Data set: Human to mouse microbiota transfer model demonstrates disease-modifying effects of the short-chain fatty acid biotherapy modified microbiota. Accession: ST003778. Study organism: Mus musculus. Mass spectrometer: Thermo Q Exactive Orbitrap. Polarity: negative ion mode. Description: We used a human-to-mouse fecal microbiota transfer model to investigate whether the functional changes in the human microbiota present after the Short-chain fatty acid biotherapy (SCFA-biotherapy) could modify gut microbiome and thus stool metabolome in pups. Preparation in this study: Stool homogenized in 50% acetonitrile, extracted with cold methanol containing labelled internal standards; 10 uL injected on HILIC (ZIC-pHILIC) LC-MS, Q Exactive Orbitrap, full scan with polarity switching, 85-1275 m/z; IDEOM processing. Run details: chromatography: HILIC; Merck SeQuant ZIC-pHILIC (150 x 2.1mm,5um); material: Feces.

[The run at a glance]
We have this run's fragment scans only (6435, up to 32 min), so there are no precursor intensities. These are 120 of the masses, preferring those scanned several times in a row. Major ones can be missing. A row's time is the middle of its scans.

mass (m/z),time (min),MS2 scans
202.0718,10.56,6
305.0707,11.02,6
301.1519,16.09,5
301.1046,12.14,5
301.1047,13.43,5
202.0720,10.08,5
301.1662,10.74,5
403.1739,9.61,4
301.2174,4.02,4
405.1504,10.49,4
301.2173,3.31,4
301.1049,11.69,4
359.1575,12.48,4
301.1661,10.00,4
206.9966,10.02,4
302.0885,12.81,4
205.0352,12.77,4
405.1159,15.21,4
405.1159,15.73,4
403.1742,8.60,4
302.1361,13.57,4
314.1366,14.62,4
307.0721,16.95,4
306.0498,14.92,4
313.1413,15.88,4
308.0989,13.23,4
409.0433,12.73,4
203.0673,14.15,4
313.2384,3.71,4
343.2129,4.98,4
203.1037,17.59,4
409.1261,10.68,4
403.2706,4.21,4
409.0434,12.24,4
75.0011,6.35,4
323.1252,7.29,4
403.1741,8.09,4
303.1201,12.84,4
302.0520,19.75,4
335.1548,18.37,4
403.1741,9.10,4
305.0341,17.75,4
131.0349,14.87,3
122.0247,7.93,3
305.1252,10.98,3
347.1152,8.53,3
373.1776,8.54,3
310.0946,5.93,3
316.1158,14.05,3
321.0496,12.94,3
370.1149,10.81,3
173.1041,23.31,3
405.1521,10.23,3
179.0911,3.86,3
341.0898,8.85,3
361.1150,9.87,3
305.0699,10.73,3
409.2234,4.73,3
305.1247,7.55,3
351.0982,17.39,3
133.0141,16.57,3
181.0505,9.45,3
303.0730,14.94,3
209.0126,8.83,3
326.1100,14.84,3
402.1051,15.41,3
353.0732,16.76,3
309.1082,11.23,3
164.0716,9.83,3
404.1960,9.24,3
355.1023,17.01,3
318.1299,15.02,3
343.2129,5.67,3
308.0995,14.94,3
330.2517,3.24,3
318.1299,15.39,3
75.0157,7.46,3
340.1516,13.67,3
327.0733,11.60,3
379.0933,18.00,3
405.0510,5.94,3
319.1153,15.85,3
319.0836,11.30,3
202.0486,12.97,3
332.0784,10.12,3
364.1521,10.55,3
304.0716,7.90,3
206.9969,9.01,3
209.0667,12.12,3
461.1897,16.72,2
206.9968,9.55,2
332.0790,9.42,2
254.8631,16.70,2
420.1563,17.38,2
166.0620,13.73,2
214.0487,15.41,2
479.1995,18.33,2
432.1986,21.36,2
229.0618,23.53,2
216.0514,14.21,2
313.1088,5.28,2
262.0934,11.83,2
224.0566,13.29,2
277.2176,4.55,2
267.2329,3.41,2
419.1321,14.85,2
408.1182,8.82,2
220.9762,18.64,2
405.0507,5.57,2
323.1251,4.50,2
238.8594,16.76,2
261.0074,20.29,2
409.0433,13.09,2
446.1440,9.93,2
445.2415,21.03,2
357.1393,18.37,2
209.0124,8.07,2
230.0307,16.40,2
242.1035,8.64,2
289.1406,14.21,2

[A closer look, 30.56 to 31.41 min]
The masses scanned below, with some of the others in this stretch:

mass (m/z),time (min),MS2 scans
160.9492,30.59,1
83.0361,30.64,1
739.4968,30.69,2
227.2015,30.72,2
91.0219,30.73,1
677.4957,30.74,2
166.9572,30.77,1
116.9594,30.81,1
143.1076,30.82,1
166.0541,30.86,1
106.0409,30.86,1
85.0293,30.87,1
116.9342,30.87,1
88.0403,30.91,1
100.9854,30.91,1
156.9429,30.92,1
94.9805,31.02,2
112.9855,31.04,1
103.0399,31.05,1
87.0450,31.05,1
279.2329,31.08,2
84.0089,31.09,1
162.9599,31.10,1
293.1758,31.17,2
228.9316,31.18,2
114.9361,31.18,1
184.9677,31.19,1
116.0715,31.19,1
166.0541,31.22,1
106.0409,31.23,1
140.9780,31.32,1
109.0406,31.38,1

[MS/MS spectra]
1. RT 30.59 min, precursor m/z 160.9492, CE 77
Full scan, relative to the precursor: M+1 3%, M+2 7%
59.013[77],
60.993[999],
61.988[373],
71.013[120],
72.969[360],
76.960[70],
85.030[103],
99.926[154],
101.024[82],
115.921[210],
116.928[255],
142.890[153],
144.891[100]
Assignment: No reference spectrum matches. No formula scored well.

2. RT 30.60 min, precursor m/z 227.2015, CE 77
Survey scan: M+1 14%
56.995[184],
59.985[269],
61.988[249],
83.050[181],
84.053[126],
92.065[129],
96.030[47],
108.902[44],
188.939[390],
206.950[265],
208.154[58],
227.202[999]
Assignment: Best ion formula, uncertain: C14H27O2-. Much of the strong signal is not assigned to this ion.

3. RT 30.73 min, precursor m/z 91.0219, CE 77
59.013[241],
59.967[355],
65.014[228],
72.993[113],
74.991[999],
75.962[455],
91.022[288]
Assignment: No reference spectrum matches. No formula scored well. The spectrum may be mixed.

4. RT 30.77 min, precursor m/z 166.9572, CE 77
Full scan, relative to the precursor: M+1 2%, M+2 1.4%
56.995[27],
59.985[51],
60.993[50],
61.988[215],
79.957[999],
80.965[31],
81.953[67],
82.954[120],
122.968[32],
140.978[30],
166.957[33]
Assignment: Likely inorganic or metal-containing ion. (p = 0.80)

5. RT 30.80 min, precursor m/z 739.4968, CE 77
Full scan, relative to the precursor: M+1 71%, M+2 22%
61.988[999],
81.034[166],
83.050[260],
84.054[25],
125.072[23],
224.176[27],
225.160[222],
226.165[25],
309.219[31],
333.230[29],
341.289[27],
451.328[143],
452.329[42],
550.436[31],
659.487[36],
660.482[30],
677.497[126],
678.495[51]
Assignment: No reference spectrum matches. No formula scored well. Low-mass fragments fit 83.050 C5H7O-, 81.034 C5H5O-.

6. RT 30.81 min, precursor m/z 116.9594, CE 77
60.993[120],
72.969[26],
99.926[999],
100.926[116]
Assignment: Likely inorganic or metal-containing ion. (p = 0.80) The spectrum may be mixed.

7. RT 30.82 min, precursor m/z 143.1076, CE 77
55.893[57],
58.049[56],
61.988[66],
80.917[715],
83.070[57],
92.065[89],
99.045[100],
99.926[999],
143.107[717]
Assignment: Ion C8H15O2-, likely [M-H]- of C8H16O2; structure open. Much of the strong signal is not assigned to this ion. The spectrum may be mixed.

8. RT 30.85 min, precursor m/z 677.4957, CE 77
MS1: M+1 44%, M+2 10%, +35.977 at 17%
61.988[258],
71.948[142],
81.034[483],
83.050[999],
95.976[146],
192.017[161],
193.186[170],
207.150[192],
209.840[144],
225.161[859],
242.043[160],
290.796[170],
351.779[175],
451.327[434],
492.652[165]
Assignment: Best ion formula, uncertain: C36H65N6O6-. (p = 0.81).
Peak formulas, by exact mass:
- m/z 81.034 C5H5O-
- m/z 83.050 C5H7O-
- m/z 207.150 C12H19N2O-
- m/z 225.161 C12H21N2O2-
- m/z 451.327 C24H43N4O4-

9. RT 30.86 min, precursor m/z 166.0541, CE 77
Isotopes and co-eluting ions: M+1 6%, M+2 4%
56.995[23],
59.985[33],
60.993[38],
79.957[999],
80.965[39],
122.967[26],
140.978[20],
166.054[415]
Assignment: Formula C5H13NO3S ([M-H]-), rings plus double bonds: 0. No structure assigned.

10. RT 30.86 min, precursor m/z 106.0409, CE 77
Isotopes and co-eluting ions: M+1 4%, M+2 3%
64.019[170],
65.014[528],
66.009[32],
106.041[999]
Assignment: Ion C5H4N3-, likely [M-H]- of C5H5N3; structure open. (p = 0.99).
Peak formulas, by exact mass:
- m/z 64.019 C4H2N- (CH2N2 lost)
- m/z 65.014 C3HN2- (C2H3N lost)
- m/z 106.041 C5H4N3- (precursor)

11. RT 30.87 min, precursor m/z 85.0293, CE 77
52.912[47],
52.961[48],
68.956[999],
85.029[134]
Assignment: Ion C4H5O2-, likely [M-H]- of C4H6O2; structure open. The spectrum may be mixed.

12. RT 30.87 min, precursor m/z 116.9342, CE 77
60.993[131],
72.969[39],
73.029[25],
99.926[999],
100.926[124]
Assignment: Likely inorganic or metal-containing ion. (p = 0.80) The spectrum may be mixed.

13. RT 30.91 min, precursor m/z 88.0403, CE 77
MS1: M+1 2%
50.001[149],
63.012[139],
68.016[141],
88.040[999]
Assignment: Ion C3H6NO2-, likely [M-H]- of C3H7NO2; structure open.

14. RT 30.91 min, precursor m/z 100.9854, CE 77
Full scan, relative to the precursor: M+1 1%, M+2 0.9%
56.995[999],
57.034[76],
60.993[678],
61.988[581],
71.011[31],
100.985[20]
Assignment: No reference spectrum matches. No formula scored well. Precursor loses CO2 to 56.995.

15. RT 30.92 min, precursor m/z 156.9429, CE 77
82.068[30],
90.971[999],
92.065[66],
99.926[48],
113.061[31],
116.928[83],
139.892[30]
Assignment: Likely inorganic or metal-containing ion. (p = 0.80) The spectrum may be mixed.

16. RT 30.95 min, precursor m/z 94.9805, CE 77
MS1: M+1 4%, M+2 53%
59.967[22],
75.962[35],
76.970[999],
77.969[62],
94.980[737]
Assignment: Likely inorganic or metal-containing ion. A better scan would help confirm this. (p = 0.78)

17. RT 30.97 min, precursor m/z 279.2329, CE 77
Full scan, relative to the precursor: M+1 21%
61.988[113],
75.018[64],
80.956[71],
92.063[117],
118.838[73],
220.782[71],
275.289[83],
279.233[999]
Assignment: Best ion formula, uncertain: C18H31O2-.

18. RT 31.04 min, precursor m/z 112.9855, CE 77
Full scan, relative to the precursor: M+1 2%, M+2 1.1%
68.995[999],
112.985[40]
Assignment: [M-H]- of C2HF3O2, probably Trifluoroacetic acid, O=C(O)C(F)(F)F. (p = 0.80). Likely class: Carboxylic acids and derivatives.
Peak formulas, by exact mass:
- m/z 68.995 CF3- (CO2 lost)
- m/z 112.985 C2F3O2- (precursor)
Possible structures for C2HF3O2 [M-H]- (probability):
- Trifluoroacetic acid, O=C(O)C(F)(F)F (80%)
- not listed (20%)

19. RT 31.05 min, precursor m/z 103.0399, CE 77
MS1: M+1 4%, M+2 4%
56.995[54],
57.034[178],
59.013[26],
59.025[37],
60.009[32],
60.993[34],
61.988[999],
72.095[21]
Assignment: Composition C4H7O3-; not identified further. Much of the strong signal is not assigned to this ion.

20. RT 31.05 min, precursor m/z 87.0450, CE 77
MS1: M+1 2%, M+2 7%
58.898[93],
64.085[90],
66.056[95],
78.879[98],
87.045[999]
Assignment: Best ion formula, uncertain: C4H7O2-.

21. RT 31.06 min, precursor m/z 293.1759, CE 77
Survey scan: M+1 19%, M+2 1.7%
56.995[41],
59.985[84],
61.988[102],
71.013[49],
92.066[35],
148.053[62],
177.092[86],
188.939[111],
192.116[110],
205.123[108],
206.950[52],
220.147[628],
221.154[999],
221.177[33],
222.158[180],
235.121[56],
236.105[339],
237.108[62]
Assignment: Composition C17H25O4-; not identified further. (p = 1.00).
Peak formulas, by exact mass:
- m/z 71.013 C3H3O2-
- m/z 177.092 C11H13O2-
- m/z 192.116 C12H16O2-•
- m/z 205.123 C13H17O2- (C4H8O2 lost)
- m/z 220.147 C14H20O2-•
- m/z 221.154 C14H21O2- (C3H4O2 lost)
- m/z 236.105 C13H16O4-•

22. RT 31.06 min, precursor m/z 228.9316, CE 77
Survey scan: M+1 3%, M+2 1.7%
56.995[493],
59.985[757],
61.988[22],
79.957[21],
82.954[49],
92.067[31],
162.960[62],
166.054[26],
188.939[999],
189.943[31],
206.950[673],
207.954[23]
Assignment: Likely inorganic or metal-containing ion. (p = 0.80)

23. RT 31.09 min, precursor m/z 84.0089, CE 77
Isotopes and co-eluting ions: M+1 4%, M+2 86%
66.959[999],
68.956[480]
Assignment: Best ion formula, uncertain: C3H2NO2-.

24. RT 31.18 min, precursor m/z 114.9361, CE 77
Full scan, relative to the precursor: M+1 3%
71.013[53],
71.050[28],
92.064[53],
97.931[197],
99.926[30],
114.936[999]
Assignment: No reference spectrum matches. No formula scored well.

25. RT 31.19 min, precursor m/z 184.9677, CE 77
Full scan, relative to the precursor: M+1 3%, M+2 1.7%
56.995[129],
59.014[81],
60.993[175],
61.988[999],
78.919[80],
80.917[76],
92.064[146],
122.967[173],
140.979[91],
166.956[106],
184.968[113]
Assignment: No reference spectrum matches. No formula scored well. Precursor loses H2O to 166.956.

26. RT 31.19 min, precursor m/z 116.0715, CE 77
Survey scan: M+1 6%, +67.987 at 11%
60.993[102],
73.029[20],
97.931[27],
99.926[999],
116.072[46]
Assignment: Composition C5H10NO2-; not identified further. Much of the strong signal is not assigned to this ion.

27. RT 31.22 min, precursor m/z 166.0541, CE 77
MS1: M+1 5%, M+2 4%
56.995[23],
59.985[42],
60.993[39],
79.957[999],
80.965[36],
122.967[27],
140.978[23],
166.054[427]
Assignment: Level 4: C5H13NO3S | [M-H]-.

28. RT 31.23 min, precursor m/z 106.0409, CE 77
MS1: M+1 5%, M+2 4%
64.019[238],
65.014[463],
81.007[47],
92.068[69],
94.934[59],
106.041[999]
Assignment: Ion C5H4N3-, likely [M-H]- of C5H5N3; structure open. (p = 0.95).
Peak formulas, by exact mass:
- m/z 64.019 C4H2N- (CH2N2 lost)
- m/z 65.014 C3HN2- (C2H3N lost)
- m/z 106.041 C5H4N3- (precursor)

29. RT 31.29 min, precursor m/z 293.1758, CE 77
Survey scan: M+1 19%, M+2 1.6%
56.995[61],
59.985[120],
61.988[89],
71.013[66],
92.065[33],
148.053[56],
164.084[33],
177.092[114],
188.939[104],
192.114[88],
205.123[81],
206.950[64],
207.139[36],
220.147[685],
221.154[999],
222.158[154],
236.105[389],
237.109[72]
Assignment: Ion C17H25O4-, likely [M-H]- of C17H26O4; structure open. (p = 0.93).
Peak formulas, by exact mass:
- m/z 71.013 C3H3O2-
- m/z 177.092 C11H13O2-
- m/z 205.123 C13H17O2- (C4H8O2 lost)
- m/z 220.147 C14H20O2-•
- m/z 221.154 C14H21O2- (C3H4O2 lost)
- m/z 236.105 C13H16O4-•
Possible structures for C17H26O4 [M-H]- (probability):
- CC(C)(C)C1=CC(O)(CCC(=O)O)C=C(C(C)(C)C)C1=O (32%)
- 2-(3,5-ditert-butyl-4-hydroxyphenoxy)propanoic acid, CC(Oc1cc(C(C)(C)C)c(O)c(C(C)(C)C)c1)C(=O)O (10%)
- not listed (58%)

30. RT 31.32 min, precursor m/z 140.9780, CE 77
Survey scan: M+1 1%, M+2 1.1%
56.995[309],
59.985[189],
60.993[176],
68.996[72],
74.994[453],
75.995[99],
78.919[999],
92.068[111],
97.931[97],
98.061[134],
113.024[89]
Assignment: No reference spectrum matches. No formula scored well.

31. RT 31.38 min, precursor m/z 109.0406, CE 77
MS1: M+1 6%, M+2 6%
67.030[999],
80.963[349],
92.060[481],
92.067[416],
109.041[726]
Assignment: Ion C5H5N2O-, likely [M-H]- of C5H6N2O; structure open.

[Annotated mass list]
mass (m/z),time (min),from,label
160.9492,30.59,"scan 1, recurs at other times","no label (perhaps background, or a peak's tail)"
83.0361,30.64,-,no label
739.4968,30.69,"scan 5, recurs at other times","no label (perhaps background, or a peak's tail)"
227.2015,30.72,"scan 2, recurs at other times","tentatively C14H27O2- (the spectrum may be mixed) (perhaps background, or a peak's tail)"
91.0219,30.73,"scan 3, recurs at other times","no label (perhaps background, or a peak's tail)"
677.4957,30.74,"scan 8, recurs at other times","tentatively C36H65N6O6- (perhaps background, or a peak's tail)"
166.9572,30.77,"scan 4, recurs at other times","probably an inorganic or metal-containing ion (perhaps background, or a peak's tail)"
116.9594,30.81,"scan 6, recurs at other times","probably an inorganic or metal-containing ion (perhaps background, or a peak's tail)"
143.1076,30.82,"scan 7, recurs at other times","probably C8H16O2 [M-H]- (the spectrum may be mixed) (perhaps background, or a peak's tail)"
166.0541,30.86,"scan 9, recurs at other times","probably C5H13NO3S [M-H]- (perhaps background, or a peak's tail)"
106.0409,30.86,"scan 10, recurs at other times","probably C5H5N3 [M-H]- (perhaps background, or a peak's tail)"
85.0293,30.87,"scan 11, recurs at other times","probably C4H6O2 [M-H]- (the spectrum may be mixed) (perhaps background, or a peak's tail)"
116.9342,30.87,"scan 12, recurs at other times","probably an inorganic or metal-containing ion (perhaps background, or a peak's tail)"
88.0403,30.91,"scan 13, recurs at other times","probably C3H7NO2 [M-H]- (perhaps background, or a peak's tail)"
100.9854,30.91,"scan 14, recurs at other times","no label (perhaps background, or a peak's tail)"
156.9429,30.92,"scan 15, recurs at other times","probably an inorganic or metal-containing ion (perhaps background, or a peak's tail)"
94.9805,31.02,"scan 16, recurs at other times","probably an inorganic or metal-containing ion (perhaps background, or a peak's tail)"
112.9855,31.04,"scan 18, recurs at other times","likely Trifluoroacetic acid, C2HF3O2 [M-H]-, usually a lab contaminant (perhaps background, or a peak's tail)"
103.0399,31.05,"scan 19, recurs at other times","probably C4H7O3- (the spectrum may be mixed) (perhaps background, or a peak's tail)"
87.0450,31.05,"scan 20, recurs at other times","tentatively C4H7O2- (perhaps background, or a peak's tail)"
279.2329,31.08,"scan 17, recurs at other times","tentatively C18H31O2- (perhaps background, or a peak's tail)"
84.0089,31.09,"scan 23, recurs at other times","tentatively C3H2NO2- (perhaps background, or a peak's tail)"
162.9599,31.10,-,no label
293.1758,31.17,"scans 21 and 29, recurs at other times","probably C17H26O4 [M-H]- (perhaps background, or a peak's tail)"
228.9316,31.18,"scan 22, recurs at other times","probably an inorganic or metal-containing ion (perhaps background, or a peak's tail)"
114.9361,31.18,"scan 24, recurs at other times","no label (perhaps background, or a peak's tail)"
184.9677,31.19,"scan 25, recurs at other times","no label (perhaps background, or a peak's tail)"
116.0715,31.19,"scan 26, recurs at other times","probably C5H10NO2- (the spectrum may be mixed) (perhaps background, or a peak's tail)"
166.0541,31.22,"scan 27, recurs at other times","probably C5H13NO3S [M-H]- (perhaps background, or a peak's tail)"
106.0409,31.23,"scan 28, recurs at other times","probably C5H5N3 [M-H]- (perhaps background, or a peak's tail)"
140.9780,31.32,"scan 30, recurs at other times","no label (perhaps background, or a peak's tail)"
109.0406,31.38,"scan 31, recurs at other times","probably C5H6N2O [M-H]- (perhaps background, or a peak's tail)"